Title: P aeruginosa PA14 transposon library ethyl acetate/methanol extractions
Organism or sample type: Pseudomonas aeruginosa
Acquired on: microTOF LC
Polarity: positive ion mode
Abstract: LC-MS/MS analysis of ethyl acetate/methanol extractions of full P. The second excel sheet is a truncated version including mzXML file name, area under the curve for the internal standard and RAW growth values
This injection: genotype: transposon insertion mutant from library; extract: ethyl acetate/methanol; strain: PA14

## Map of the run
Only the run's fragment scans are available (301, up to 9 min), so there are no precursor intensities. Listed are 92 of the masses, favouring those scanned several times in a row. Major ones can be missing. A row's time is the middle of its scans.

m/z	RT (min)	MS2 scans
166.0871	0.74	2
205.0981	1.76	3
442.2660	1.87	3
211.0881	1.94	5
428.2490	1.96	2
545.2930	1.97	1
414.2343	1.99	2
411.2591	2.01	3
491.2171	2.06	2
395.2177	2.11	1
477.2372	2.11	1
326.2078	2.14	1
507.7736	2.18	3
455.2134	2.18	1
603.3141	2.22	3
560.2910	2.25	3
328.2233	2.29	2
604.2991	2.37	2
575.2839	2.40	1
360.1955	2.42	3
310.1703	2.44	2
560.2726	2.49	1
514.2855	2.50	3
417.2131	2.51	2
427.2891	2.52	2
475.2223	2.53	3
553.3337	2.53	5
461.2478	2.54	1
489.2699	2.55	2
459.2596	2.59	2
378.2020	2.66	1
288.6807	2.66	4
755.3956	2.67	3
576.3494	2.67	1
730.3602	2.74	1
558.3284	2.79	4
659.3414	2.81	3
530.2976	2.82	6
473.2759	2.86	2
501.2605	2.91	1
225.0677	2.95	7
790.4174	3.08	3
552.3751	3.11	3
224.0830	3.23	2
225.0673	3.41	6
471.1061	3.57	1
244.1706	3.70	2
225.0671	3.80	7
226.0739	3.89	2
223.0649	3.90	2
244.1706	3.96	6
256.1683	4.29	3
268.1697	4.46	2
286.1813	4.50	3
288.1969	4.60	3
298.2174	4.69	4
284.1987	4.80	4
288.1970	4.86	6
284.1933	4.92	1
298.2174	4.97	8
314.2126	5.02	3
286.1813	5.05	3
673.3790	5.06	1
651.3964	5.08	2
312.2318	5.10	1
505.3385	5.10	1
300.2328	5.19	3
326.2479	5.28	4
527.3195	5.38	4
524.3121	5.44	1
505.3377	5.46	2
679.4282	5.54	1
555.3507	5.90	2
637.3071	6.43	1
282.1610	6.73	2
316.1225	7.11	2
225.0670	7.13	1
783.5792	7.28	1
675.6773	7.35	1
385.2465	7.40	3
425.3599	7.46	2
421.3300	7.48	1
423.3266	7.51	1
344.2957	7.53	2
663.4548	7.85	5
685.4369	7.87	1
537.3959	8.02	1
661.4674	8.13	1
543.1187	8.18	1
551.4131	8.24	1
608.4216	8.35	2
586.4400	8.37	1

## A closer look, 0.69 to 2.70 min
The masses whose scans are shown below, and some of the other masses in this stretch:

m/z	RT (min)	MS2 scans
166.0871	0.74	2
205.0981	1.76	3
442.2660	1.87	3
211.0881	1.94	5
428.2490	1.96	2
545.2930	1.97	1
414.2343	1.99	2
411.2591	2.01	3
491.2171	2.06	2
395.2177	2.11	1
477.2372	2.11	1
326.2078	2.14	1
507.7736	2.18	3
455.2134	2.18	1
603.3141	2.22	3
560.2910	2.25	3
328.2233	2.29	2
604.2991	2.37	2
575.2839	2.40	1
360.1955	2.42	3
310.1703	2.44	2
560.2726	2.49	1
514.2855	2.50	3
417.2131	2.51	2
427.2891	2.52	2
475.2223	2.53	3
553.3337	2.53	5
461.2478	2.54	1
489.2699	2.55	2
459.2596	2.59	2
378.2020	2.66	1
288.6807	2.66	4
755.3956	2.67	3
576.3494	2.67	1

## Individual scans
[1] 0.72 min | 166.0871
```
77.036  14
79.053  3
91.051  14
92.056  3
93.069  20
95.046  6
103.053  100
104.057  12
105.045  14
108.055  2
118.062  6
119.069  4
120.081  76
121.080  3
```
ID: Losses from the precursor: CH2O2 to 120.081. [M+H]+ of C9H11NO2, probably Phenylalanine, NC(Cc1ccccc1)C(=O)O. This scan alone may not settle the call. (p = 0.78).
Chance of each structure for C9H11NO2 [M+H]+:
- Phenylalanine, NC(Cc1ccccc1)C(=O)O: 0.78
- something else: 0.22

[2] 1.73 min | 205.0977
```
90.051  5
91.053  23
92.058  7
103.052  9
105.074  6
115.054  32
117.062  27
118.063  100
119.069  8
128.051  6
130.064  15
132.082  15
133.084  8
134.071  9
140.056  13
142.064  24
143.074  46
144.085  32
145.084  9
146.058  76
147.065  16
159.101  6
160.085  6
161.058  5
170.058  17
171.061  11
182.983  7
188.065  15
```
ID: Losses from the precursor: H2O + NH3 to 170.058, C2H5NO2 to 130.064. Assigned product ions: 146.058 C9H8NO+, 118.063 C8H8N+, 115.054 C9H7+. C11H13N2O2+; most likely C11H12N2O2 as [M+H]+. No structure assigned. (p = 0.83). Class: Indoles and derivatives.
Chance of each structure for C11H12N2O2 [M+H]+:
- Tryptophan, NC(Cc1c[nH]c2ccccc12)C(=O)O: 0.15
- something else: 0.85

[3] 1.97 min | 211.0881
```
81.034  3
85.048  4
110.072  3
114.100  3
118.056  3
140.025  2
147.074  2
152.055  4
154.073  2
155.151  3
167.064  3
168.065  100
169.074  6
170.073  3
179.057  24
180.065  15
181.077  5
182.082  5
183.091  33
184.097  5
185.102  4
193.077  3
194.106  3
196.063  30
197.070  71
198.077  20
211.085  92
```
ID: Losses from the precursor: CO to 183.091. Tentatively Pyocyanin, C[n+]1c2ccccc2nc2c([O-])cccc21 (C13H10N2O, [M+H]+). (p = 0.52). Class: Diazanaphthalenes.
Chance of each structure:
- Pyocyanin, C[n+]1c2ccccc2nc2c([O-])cccc21 as [M+H]+: 0.52
- C[n+]1c2ccccc2nc2cc(O)ccc21 as [M]+: 0.05
- something else: 0.43

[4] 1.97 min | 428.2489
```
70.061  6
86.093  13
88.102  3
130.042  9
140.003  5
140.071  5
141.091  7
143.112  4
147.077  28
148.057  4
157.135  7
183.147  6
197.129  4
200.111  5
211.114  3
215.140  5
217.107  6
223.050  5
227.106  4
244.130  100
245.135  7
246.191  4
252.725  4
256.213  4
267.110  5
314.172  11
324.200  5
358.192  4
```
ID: C19H34N5O6+; most likely C19H33N5O6 as [M+H]+. No structure assigned. (p = 0.87). Class: Polypeptides. This scan alone may not settle the call.
Chance of each structure for C19H33N5O6 [M+H]+:
- CCC(C)C(NC(=O)C(C)N)C(=O)N1CCCC1C(=O)NC(CCC(N)=O)C(=O)O (in silico): 0.11
- CC(C)CC(NC(=O)C(C)N)C(=O)N1CCCC1C(=O)NC(CCC(N)=O)C(=O)O (in silico): 0.07
- something else: 0.82

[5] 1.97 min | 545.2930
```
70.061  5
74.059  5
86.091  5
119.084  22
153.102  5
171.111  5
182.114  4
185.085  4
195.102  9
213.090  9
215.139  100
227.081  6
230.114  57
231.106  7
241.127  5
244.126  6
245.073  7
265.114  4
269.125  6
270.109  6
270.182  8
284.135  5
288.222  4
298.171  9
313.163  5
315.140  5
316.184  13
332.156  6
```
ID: C23H41N6O9+; most likely C23H40N6O9 as [M+H]+. No structure assigned. This scan alone may not settle the call. (p = 0.81).
Chance of each structure for C23H40N6O9 [M+H]+:
- CC(C)C(NC(=O)C1CCCN1C(=O)C(NC(=O)C(CCC(N)=O)NC(=O)C(N)C(C)O)C(C)O)C(=O)O (in silico): 0.15
- something else: 0.85

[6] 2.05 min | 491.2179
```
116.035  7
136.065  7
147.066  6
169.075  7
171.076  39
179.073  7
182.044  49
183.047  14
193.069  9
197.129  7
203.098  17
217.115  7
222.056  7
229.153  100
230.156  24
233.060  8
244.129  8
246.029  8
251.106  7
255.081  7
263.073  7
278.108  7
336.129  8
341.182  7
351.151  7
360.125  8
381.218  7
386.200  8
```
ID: C20H35N4O8S+; most likely C20H34N4O8S as [M+H]+. No structure assigned. (p = 0.86) Class: Polypeptides. This scan alone may not settle the call.

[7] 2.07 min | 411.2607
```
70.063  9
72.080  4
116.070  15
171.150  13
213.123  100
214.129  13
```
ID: Likely CC(C)C(N)C(=O)NC(C(=O)N1CCCC1C(=O)N1CCCC1C(=O)O)C(C)C or a close isomer (C20H34N4O5, [M+H]+). (p = 0.75) Class: Polypeptides.

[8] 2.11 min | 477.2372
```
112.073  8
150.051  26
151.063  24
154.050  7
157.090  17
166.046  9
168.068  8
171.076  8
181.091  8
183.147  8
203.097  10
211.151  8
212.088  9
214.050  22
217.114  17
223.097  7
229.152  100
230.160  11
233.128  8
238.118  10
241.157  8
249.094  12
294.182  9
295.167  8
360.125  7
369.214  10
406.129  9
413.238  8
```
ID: C20H37N4O7S+; most likely C20H36N4O7S as [M+H]+. No structure assigned. This scan alone may not settle the call. (p = 0.78)

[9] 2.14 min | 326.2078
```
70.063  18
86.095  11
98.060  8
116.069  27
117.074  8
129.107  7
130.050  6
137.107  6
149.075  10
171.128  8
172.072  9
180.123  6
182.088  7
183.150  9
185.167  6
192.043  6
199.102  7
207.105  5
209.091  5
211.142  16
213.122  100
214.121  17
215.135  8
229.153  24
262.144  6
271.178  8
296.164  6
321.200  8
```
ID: [M+H]+ of C16H27N3O4; a weak lead is Ile-Pro-Pro, CCC(C)C(N)C(=O)N1CCCC1C(=O)N1CCCC1C(=O)O or something close to it. (p = 0.51). Class: Polypeptides.
Chance of each structure for C16H27N3O4 [M+H]+:
- Ile-Pro-Pro, CCC(C)C(N)C(=O)N1CCCC1C(=O)N1CCCC1C(=O)O: 0.33
- Leu-Pro-Pro, CC(C)CC(N)C(=O)N1CCCC1C(=O)N1CCCC1C(=O)O: 0.30
- something else: 0.37

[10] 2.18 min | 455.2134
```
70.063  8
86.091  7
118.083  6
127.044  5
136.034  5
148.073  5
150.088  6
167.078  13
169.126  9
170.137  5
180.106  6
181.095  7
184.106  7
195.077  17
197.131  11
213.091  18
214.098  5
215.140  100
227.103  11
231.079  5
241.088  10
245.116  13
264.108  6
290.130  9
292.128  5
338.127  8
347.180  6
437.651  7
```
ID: C20H31N4O8+; most likely C20H30N4O8 as [M+H]+. No structure assigned. This scan alone may not settle the call. (p = 0.77).
Chance of each structure for C20H30N4O8 [M+H]+:
- CC(C)C(NC(=O)C1CCCN1C(=O)C(CCC(=O)O)NC(=O)C1CCC(=O)N1)C(=O)O (in silico): 0.11
- something else: 0.89

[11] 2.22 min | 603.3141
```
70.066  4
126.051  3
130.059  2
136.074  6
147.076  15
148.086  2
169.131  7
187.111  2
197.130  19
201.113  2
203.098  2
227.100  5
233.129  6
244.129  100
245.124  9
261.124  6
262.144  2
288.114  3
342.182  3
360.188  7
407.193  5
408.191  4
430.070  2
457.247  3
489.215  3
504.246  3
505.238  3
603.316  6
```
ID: Fragment formulas: 261.124 C14H17N2O3+, 245.124 C9H17N4O4+, 244.129 C10H18N3O4+, 147.076 C5H11N2O3+, 136.074 C8H10NO+. Likely CC(C)C(N)C(=O)N1CCCC1C(=O)NC(Cc1ccc(O)cc1)C(=O)N1CCCC1C(=O)NC(CCC(N)=O)C(=O)O or a close isomer (C29H42N6O8, [M+H]+). (p = 0.75) Class: Polypeptides.

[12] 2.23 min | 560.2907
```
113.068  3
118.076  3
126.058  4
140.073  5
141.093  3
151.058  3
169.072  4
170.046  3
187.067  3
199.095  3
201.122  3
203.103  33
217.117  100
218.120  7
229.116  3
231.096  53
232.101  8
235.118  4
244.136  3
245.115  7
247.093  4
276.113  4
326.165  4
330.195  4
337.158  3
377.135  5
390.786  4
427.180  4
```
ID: C24H42N5O10+; most likely C24H41N5O10 as [M+H]+. No structure assigned. (p = 0.89). Class: Polypeptides.
Chance of each structure for C24H41N5O10 [M+H]+:
- CCC(C)C(NC(=O)C(CCC(=O)O)NC(=O)C(N)C(C)O)C(=O)N1CCCC1C(=O)NC(C(=O)O)C(C)O (in silico): 0.10
- CC(C)CC(NC(=O)C(CCC(=O)O)NC(=O)C(N)C(C)O)C(=O)N1CCCC1C(=O)NC(C(=O)O)C(C)O (in silico): 0.05
- something else: 0.85

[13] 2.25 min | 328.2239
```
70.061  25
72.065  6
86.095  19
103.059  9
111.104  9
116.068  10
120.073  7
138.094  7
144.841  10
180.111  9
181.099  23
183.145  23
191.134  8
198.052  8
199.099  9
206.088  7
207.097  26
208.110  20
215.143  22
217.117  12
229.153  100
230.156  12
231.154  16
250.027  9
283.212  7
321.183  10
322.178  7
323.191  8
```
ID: Assigned ions: 229.153 C11H21N2O3+, 215.143 C15H19O+, 181.099 C14H13+. Tentative composition C16H30N3O4+. (p = 0.58).
Chance of each structure for C16H29N3O4 [M+H]+:
- Diprotin B, CC(C)CC(NC(=O)C1CCCN1C(=O)C(N)C(C)C)C(=O)O: 0.17
- CCC(C)C(NC(=O)C1CCCN1C(=O)C(N)C(C)C)C(=O)O: 0.13
- Ile-Pro-Val, CCC(C)C(N)C(=O)N1CCCC1C(=O)NC(C(=O)O)C(C)C: 0.08
- something else: 0.62

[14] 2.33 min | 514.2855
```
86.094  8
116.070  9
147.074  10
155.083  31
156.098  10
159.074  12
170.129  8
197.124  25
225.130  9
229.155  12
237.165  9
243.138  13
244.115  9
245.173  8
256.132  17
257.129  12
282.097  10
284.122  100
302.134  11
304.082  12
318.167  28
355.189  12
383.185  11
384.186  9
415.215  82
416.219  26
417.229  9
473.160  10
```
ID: C23H40N5O8+; most likely C23H39N5O8 as [M+H]+. No structure assigned. This scan alone may not settle the call. (p = 0.81)

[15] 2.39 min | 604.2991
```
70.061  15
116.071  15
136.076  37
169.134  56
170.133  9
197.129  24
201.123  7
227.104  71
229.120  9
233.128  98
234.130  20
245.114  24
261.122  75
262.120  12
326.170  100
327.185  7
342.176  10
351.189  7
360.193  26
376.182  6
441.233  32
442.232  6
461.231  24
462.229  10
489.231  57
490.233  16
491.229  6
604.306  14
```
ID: Likely beta-casochemotide-1, CC(C)C(NC(=O)C1CCCN1C(=O)C(N)Cc1ccc(O)cc1)C(=O)NC(CCC(=O)O)C(=O)N1CCCC1C(=O)O or a close isomer (C29H41N5O9, [M+H]+). (p = 0.71) Class: Polypeptides.

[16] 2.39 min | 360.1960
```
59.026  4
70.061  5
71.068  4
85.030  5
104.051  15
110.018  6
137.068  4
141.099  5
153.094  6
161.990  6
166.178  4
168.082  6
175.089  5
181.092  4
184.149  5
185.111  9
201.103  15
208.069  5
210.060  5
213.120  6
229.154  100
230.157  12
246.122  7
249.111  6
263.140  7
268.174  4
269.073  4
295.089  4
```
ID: Fragment formulas: 268.174 C15H26NOS+, 246.122 C13H16N3O2+, 229.154 C11H21N2O3+, 185.111 C9H17N2S+, 175.089 C7H15N2OS+, 85.030 C4H5O2+. C16H30N3O4S+; most likely C16H29N3O4S as [M+H]+. No structure assigned. (p = 0.74).
Chance of each structure for C16H29N3O4S [M+H]+:
- Met-Pro-Ile, CCC(C)C(NC(=O)C1CCCN1C(=O)C(N)CCSC)C(=O)O: 0.39
- Met-Pro-Leu, CSCCC(N)C(=O)N1CCCC1C(=O)NC(CC(C)C)C(=O)O: 0.10
- something else: 0.51

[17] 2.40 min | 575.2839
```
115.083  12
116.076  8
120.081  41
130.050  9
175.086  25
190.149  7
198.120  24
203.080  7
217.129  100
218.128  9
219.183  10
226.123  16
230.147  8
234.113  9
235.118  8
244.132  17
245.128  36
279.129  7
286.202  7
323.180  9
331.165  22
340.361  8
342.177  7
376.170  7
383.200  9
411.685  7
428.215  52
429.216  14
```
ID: [M+H]+ of C27H38N6O8; a weak lead is NC(=O)CCC(NC(=O)C1CCCN1C(=O)C1CCCN1C(=O)C(N)Cc1ccccc1)C(=O)NC(CO)C(=O)O or something close to it. (p = 0.63) Class: Polypeptides. This scan alone may not settle the call.

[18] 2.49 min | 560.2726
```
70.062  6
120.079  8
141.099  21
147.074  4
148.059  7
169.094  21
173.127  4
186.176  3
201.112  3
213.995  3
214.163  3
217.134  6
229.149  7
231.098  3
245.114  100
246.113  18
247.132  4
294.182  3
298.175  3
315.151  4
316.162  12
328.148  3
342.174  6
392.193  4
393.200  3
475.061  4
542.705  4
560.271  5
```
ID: Likely CC(N)C(=O)N1CCCC1C(=O)NC(Cc1ccccc1)C(=O)N1CCCC1C(=O)NC(CCC(=O)O)C(=O)O or a close isomer (C27H37N5O8, [M+H]+). (p = 0.72)

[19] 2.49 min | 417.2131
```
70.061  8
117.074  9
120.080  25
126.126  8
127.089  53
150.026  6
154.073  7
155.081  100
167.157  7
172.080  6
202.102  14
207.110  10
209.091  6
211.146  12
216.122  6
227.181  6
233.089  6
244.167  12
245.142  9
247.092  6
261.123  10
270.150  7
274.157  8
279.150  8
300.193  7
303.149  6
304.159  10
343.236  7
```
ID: C21H29N4O5+; most likely C21H28N4O5 as [M+H]+. No structure assigned. This scan alone may not settle the call. (p = 0.73).
Chance of each structure for C21H28N4O5 [M+H]+:
- NC(Cc1ccccc1)C(=O)N1CCCC1C(=O)NCC(=O)N1CCCC1C(=O)O: 0.08
- O=C(CNC(=O)C1CCCN1)NC(Cc1ccccc1)C(=O)N1CCCC1C(=O)O (in silico): 0.04
- NCC(=O)N1CCCC1C(=O)NC(Cc1ccccc1)C(=O)N1CCCC1C(=O)O (in silico): 0.03
- something else: 0.85

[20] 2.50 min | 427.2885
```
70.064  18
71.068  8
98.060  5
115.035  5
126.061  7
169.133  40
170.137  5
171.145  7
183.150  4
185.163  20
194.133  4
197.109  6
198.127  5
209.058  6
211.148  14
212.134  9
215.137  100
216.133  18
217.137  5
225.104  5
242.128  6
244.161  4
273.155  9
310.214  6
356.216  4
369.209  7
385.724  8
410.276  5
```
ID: C21H39N4O5+; most likely C21H38N4O5 as [M+H]+. No structure assigned. This scan alone may not settle the call. (p = 0.81).
Chance of each structure for C21H38N4O5 [M+H]+:
- CC(C)CC(NC(=O)C(N)C(C)C)C(=O)N1CCCC1C(=O)NC(C(=O)O)C(C)C: 0.26
- CCC(C)C(NC(=O)C(N)C(C)C)C(=O)N1CCCC1C(=O)NC(C(=O)O)C(C)C (in silico): 0.05
- CC(C)CC(N)C(=O)NC(C(=O)N1CCCC1C(=O)NC(C(=O)O)C(C)C)C(C)C (in silico): 0.03
- something else: 0.66

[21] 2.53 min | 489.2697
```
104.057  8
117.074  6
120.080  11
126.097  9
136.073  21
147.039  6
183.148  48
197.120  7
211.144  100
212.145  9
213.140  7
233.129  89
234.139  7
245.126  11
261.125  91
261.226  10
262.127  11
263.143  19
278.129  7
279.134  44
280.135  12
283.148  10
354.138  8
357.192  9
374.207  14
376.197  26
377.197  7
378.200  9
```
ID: [M+H]+ of C25H36N4O6; a weak lead is CC(C)CC(N)C(=O)N1CCCC1C(=O)NC(Cc1ccc(O)cc1)C(=O)N1CCCC1C(=O)O or something close to it. (p = 0.52). Class: Polypeptides.
Chance of each structure for C25H36N4O6 [M+H]+:
- CC(C)CC(N)C(=O)N1CCCC1C(=O)NC(Cc1ccc(O)cc1)C(=O)N1CCCC1C(=O)O: 0.38
- CCC(C)C(N)C(=O)N1CCCC1C(=O)NC(Cc1ccc(O)cc1)C(=O)N1CCCC1C(=O)O (in silico): 0.06
- something else: 0.56

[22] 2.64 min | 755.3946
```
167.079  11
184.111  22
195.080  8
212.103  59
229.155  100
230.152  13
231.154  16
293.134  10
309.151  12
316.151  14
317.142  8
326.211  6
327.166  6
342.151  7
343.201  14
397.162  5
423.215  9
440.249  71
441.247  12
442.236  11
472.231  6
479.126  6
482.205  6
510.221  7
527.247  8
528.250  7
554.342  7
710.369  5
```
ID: C33H55N8O12+; most likely C33H54N8O12 as [M+H]+. No structure assigned. (p = 0.84)

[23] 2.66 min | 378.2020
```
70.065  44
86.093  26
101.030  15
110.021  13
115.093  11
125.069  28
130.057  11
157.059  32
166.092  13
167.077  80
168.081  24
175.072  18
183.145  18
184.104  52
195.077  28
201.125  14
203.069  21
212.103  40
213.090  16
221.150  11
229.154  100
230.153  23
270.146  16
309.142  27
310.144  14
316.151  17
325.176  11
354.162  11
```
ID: Tentative composition C19H28N3O5+. This scan alone may not settle the call. (p = 0.75)

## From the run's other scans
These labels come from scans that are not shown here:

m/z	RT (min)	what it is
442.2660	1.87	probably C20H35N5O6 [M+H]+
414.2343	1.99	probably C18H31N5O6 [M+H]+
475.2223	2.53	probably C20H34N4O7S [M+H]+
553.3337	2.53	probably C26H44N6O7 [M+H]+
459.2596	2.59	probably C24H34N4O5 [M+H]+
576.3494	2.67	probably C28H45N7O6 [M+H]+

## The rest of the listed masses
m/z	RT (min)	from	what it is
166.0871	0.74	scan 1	likely Phenylalanine, C9H11NO2 [M+H]+
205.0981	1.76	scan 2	probably C11H12N2O2 [M+H]+
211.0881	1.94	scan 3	tentatively Pyocyanin, C13H10N2O [M+H]+
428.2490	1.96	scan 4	probably C19H33N5O6 [M+H]+
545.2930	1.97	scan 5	probably C23H40N6O9 [M+H]+
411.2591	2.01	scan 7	likely CC(C)C(N)C(=O)NC(C(=O)N1CCCC1C(=O)N1CCCC1C(=O)O)C(C)C or an isomer, C20H34N4O5 [M+H]+
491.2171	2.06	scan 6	probably C20H34N4O8S [M+H]+
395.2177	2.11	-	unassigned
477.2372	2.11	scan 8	probably C20H36N4O7S [M+H]+
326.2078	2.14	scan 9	tentatively Ile-Pro-Pro or an isomer, C16H27N3O4 [M+H]+
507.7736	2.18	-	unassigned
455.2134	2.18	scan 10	probably C20H30N4O8 [M+H]+
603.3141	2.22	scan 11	likely CC(C)C(N)C(=O)N1CCCC1C(=O)NC(Cc1ccc(O)cc1)C(=O)N1CCCC1C(=O)NC(CCC(N)=O)C(=O)O or an isomer, C29H42N6O8 [M+H]+
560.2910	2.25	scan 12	probably C24H41N5O10 [M+H]+
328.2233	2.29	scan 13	tentatively C16H30N3O4+
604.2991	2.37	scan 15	likely beta-casochemotide-1 or an isomer, C29H41N5O9 [M+H]+
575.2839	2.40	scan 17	tentatively NC(=O)CCC(NC(=O)C1CCCN1C(=O)C1CCCN1C(=O)C(N)Cc1ccccc1)C(=O)NC(CO)C(=O)O or an isomer, C27H38N6O8 [M+H]+
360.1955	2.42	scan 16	probably C16H29N3O4S [M+H]+
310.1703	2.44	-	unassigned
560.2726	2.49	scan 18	likely CC(N)C(=O)N1CCCC1C(=O)NC(Cc1ccccc1)C(=O)N1CCCC1C(=O)NC(CCC(=O)O)C(=O)O or an isomer, C27H37N5O8 [M+H]+
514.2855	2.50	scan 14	probably C23H39N5O8 [M+H]+
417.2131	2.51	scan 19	probably C21H28N4O5 [M+H]+
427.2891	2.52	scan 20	probably C21H38N4O5 [M+H]+
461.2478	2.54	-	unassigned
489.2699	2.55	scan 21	tentatively CC(C)CC(N)C(=O)N1CCCC1C(=O)NC(Cc1ccc(O)cc1)C(=O)N1CCCC1C(=O)O or an isomer, C25H36N4O6 [M+H]+
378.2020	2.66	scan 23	tentatively C19H28N3O5+
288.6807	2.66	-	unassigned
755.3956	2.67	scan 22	probably C33H54N8O12 [M+H]+